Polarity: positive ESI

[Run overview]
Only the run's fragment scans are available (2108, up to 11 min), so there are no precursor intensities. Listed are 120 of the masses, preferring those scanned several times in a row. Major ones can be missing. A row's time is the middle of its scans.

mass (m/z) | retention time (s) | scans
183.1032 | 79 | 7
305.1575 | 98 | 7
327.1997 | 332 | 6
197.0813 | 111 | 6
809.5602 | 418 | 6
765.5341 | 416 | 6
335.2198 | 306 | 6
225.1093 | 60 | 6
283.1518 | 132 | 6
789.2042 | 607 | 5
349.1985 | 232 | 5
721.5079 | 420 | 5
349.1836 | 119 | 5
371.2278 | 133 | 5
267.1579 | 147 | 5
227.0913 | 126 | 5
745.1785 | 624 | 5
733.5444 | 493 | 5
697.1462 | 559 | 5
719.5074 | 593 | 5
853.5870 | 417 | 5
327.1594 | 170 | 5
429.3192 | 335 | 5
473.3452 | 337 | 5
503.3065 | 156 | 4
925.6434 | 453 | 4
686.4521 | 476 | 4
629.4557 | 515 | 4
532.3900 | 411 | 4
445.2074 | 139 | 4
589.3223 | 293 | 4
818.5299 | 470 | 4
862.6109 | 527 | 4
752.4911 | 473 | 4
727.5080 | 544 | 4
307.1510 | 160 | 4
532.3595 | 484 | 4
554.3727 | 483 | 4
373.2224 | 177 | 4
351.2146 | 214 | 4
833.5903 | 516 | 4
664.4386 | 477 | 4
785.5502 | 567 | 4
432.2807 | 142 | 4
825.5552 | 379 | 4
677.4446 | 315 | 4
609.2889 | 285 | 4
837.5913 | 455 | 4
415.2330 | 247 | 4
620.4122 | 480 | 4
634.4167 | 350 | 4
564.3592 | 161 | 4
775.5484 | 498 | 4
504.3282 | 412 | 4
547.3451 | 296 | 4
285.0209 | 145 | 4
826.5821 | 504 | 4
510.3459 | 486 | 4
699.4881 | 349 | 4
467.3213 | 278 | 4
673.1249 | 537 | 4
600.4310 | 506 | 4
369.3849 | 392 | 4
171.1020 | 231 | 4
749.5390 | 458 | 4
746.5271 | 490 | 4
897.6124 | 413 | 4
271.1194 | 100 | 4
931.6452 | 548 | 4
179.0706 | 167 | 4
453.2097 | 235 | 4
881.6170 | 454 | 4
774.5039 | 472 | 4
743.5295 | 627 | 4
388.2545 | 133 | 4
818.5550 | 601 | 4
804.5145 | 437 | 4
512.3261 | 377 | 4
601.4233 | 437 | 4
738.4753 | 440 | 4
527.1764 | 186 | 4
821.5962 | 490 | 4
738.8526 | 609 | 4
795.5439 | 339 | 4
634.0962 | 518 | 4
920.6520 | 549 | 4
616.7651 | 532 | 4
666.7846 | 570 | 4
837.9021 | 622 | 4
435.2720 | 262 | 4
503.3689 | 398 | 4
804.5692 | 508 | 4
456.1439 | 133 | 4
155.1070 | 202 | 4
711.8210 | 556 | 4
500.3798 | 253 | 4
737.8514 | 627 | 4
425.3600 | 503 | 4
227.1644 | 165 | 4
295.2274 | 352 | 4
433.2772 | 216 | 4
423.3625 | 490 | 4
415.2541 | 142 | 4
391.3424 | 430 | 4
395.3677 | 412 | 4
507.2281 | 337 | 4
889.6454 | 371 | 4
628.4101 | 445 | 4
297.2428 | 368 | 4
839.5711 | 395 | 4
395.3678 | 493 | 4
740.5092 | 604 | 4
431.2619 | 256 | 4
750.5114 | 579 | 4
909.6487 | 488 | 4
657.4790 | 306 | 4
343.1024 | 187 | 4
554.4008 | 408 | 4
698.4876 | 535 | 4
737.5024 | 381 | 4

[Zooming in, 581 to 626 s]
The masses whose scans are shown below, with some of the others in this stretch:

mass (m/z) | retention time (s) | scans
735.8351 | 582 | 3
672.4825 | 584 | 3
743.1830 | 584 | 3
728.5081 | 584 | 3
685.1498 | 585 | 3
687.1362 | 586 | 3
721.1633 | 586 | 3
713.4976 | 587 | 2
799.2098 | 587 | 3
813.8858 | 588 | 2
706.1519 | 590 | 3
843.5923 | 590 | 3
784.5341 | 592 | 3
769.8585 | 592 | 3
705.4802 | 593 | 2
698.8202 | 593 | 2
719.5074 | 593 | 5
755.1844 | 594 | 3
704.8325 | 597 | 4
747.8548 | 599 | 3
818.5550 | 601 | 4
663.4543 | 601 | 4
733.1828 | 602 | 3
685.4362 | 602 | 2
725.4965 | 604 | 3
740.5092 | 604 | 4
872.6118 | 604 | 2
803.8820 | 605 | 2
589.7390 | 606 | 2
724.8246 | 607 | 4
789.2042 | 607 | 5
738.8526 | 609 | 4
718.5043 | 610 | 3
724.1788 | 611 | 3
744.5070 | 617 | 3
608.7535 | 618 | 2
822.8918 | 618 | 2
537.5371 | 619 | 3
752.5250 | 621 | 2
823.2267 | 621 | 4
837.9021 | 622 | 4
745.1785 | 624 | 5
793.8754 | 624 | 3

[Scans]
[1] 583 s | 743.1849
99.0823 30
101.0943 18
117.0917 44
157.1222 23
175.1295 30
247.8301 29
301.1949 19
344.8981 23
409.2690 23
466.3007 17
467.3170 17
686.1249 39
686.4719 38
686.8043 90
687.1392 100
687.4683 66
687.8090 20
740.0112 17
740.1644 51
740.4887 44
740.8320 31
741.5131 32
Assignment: Low-mass fragments fit 157.1222 C9H17O2+.

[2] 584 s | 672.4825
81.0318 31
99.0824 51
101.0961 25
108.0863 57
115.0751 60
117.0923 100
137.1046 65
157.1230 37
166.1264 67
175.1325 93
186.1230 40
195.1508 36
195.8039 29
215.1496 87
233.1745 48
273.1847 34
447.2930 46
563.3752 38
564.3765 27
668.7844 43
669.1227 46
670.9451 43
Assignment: Low-mass fragments fit 115.0751 C6H11O2+, 101.0961 C6H13O+.

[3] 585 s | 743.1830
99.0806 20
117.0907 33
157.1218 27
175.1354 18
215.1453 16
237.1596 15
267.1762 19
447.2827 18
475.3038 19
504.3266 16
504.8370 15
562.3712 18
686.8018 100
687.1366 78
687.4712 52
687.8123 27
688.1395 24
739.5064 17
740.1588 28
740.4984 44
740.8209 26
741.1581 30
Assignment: Low-mass fragments fit 117.0907 C6H13O2+, 99.0806 C6H11O+.

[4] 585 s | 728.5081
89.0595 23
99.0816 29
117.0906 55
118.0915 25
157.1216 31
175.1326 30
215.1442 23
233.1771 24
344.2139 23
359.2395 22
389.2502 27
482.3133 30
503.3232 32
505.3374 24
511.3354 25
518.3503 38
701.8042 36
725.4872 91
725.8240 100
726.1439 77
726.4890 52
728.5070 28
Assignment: Low-mass fragments fit 117.0906 C6H13O2+, 89.0595 C4H9O2+. Commonly read as 89.0595 (polyethylene glycol unit), though other structures fit.

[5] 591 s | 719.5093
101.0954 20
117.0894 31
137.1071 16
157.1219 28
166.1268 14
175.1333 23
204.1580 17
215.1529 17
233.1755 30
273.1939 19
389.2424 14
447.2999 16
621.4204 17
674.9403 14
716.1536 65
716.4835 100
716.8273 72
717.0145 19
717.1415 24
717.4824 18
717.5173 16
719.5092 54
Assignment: Low-mass fragments fit 157.1219 C9H17O2+, 137.1071 C8H13N2+.

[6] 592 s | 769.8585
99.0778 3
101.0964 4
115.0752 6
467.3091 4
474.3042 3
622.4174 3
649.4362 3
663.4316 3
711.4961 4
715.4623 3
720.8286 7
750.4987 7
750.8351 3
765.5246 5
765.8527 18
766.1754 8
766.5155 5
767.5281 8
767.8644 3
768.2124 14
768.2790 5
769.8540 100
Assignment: Low-mass fragments fit 115.0752 C6H11O2+, 101.0964 C6H13O+.

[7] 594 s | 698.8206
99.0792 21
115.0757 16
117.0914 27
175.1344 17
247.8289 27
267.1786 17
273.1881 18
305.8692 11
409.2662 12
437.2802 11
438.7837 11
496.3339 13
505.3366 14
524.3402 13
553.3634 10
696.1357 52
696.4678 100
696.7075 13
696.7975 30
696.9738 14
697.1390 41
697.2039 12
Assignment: Low-mass fragments fit 117.0914 C6H13O2+, 115.0757 C6H11O2+.

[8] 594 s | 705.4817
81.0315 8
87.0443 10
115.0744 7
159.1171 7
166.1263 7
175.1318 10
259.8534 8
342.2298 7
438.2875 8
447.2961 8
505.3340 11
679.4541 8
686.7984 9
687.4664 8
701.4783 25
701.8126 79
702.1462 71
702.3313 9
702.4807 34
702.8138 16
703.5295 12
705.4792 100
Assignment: Low-mass fragments fit 159.1171 C12H15+, 87.0443 C4H7O2+.

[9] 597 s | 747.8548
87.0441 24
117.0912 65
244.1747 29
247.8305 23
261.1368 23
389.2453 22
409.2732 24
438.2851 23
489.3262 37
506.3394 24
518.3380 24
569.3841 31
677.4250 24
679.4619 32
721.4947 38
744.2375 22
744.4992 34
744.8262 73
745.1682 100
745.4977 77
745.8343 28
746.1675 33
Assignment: Low-mass fragments fit 117.0912 C6H13O2+, 87.0441 C4H7O2+.

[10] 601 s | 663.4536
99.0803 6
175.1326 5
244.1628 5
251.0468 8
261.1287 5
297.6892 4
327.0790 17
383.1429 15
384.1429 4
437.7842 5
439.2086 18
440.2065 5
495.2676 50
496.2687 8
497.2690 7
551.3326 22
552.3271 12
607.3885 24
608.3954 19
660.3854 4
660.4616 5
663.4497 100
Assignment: Composition C42H64O4P+; not identified further.

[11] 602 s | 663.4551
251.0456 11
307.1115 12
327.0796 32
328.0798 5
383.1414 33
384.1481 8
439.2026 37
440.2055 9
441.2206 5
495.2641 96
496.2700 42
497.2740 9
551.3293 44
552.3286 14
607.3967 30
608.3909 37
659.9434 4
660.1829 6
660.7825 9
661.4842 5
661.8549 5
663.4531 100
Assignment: Likely Tris(2,4-di-tert-butylphenyl)phosphate, CC(C)(C)c1ccc(OP(=O)(Oc2ccc(C(C)(C)C)cc2C(C)(C)C)Oc2ccc(C(C)(C)C)cc2C(C)(C)C)c(C(C)(C)C)c1 (C42H63O4P, [M+H]+). Estimated probability 0.81.
Ranked candidates for C42H63O4P [M+H]+:
  Tris(2,4-di-tert-butylphenyl)phosphate, CC(C)(C)c1ccc(OP(=O)(Oc2ccc(C(C)(C)C)cc2C(C)(C)C)Oc2ccc(C(C)(C)C)cc2C(C)(C)C)c(C(C)(C)C)c1: 0.81
  other: 0.19

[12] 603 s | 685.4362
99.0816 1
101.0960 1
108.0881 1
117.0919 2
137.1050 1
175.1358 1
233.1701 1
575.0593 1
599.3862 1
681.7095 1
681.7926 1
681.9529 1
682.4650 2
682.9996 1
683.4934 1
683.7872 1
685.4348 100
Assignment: Appears at about the same time as scan 11, and together they fit one molecule, C42H63O4P, as [M+H]+ there and [M+Na]+ here. So this ion is probably C42H63NaO4P+.

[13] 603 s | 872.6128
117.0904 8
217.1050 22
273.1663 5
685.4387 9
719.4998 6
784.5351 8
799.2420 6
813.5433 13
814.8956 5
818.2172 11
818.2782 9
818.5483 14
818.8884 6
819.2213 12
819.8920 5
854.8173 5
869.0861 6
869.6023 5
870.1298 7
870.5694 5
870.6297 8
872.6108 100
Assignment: Best ion formula, uncertain: C49H88NNaO8P+.

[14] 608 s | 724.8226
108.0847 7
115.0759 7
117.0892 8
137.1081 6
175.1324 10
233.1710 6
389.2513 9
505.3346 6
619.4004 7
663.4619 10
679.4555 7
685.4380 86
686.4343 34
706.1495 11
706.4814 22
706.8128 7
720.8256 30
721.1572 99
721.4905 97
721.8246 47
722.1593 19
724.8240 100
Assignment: Low-mass fragments fit 115.0759 C6H11O2+.

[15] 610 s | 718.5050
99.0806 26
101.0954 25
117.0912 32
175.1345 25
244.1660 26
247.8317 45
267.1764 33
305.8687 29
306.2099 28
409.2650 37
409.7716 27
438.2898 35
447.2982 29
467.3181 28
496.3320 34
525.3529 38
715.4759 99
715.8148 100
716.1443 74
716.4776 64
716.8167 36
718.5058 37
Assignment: Low-mass fragments fit 117.0912 C6H13O2+, 99.0806 C6H11O+.

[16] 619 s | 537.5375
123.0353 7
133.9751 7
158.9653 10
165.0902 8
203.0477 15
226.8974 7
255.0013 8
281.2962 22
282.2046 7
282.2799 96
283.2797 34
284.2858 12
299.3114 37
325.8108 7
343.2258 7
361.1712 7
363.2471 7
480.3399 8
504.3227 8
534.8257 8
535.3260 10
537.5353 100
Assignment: Best ion formula, uncertain: C34H69N2O2+. This scan alone may not settle the call.

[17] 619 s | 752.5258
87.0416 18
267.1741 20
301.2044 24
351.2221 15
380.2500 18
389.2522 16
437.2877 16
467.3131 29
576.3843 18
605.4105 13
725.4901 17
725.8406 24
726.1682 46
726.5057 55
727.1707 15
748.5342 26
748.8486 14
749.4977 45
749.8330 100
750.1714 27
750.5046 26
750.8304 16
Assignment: Best ion formula, uncertain: C42H75NO8P+. This scan alone may not settle the call.

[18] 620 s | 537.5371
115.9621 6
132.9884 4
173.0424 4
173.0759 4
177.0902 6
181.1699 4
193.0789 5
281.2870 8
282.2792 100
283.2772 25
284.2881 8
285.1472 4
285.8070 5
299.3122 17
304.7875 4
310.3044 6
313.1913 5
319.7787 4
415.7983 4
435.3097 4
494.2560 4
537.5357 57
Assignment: C34H69N2O2+; most likely C34H68N2O2 as [M+H]+. No structure assigned. This scan alone may not settle the call. Estimated probability 0.84.
Ranked candidates for C34H68N2O2 [M+H]+:
  N-[2-(hexadecanoylamino)ethyl]hexadecanamide, CCCCCCCCCCCCCCCC(=O)NCCNC(=O)CCCCCCCCCCCCCCC: 0.31
  2-hexyl-N-[2-(2-hexyldecanoylamino)ethyl]decanamide, CCCCCCCCC(CCCCCC)C(=O)NCCNC(=O)C(CCCCCC)CCCCCCCC: 0.04
  other: 0.65

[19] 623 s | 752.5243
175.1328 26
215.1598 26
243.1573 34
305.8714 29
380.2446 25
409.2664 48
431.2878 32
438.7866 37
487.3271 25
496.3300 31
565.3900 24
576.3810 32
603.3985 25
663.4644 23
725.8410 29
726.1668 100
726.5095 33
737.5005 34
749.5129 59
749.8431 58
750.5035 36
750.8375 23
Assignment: Best ion formula, uncertain: C42H75NO8P+. This scan alone may not settle the call.

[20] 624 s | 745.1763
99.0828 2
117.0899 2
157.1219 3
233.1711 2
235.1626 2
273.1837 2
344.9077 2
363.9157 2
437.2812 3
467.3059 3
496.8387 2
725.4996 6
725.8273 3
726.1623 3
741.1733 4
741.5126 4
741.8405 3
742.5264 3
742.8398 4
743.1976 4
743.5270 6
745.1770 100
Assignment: Low-mass fragments fit 157.1219 C9H17O2+.

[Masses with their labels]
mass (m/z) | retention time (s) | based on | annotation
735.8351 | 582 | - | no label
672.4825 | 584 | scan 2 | no label
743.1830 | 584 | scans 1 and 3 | no label
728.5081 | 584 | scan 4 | no label
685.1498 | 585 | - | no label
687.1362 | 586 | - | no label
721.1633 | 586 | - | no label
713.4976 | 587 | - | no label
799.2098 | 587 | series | probably a PEG-type polymer or detergent, in a series with steps of C2H4O
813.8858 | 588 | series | probably a PEG-type polymer or detergent, in a series with steps of C2H4O
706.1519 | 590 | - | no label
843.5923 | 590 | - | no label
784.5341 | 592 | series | probably a PEG-type polymer or detergent, in a series with steps of C2H4O
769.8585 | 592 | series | probably a PEG-type polymer or detergent, in a series with steps of C2H4O
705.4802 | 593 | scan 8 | no label
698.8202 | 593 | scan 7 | no label
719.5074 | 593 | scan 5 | no label
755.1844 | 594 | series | probably a PEG-type polymer or detergent, in a series with steps of C2H4O
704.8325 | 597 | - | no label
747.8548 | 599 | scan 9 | no label
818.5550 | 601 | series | probably a PEG-type polymer or detergent, in a series with steps of C2H4O
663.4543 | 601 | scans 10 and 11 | likely Tris(2,4-di-tert-butylphenyl)phosphate, C42H63O4P [M+H]+, usually a lab contaminant
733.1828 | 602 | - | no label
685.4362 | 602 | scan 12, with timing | probably [M+Na]+ of the molecule that gives 663.4543 (likely Tris(2,4-di-tert-butylphenyl)phosphate), usually a lab contaminant
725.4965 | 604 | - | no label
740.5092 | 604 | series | probably a PEG-type polymer or detergent, in a series with steps of C2H4O
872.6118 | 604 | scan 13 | tentatively C49H88NNaO8P+
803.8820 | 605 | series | probably a PEG-type polymer or detergent, in a series with steps of C2H4O
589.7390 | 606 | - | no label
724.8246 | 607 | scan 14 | no label
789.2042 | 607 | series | probably a PEG-type polymer or detergent, in a series with steps of C2H4O
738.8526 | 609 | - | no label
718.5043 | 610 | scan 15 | no label
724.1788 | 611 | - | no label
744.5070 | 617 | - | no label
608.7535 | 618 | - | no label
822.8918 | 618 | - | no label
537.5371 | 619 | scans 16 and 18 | probably C34H68N2O2 [M+H]+
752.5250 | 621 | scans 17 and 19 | tentatively C42H75NO8P+
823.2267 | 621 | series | probably a PEG-type polymer or detergent, in a series with steps of C2H4O
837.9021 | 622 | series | probably a PEG-type polymer or detergent, in a series with steps of C2H4O
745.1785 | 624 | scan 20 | no label
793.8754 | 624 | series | probably a PEG-type polymer or detergent, in a series with steps of C2H4O

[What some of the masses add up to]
- At 601 s, 2 masses probably come from one molecule, likely Tris(2,4-di-tert-butylphenyl)phosphate (C42H63O4P), usually a lab contaminant: 663.4543 [M+H]+ and 685.4362 [M+Na]+.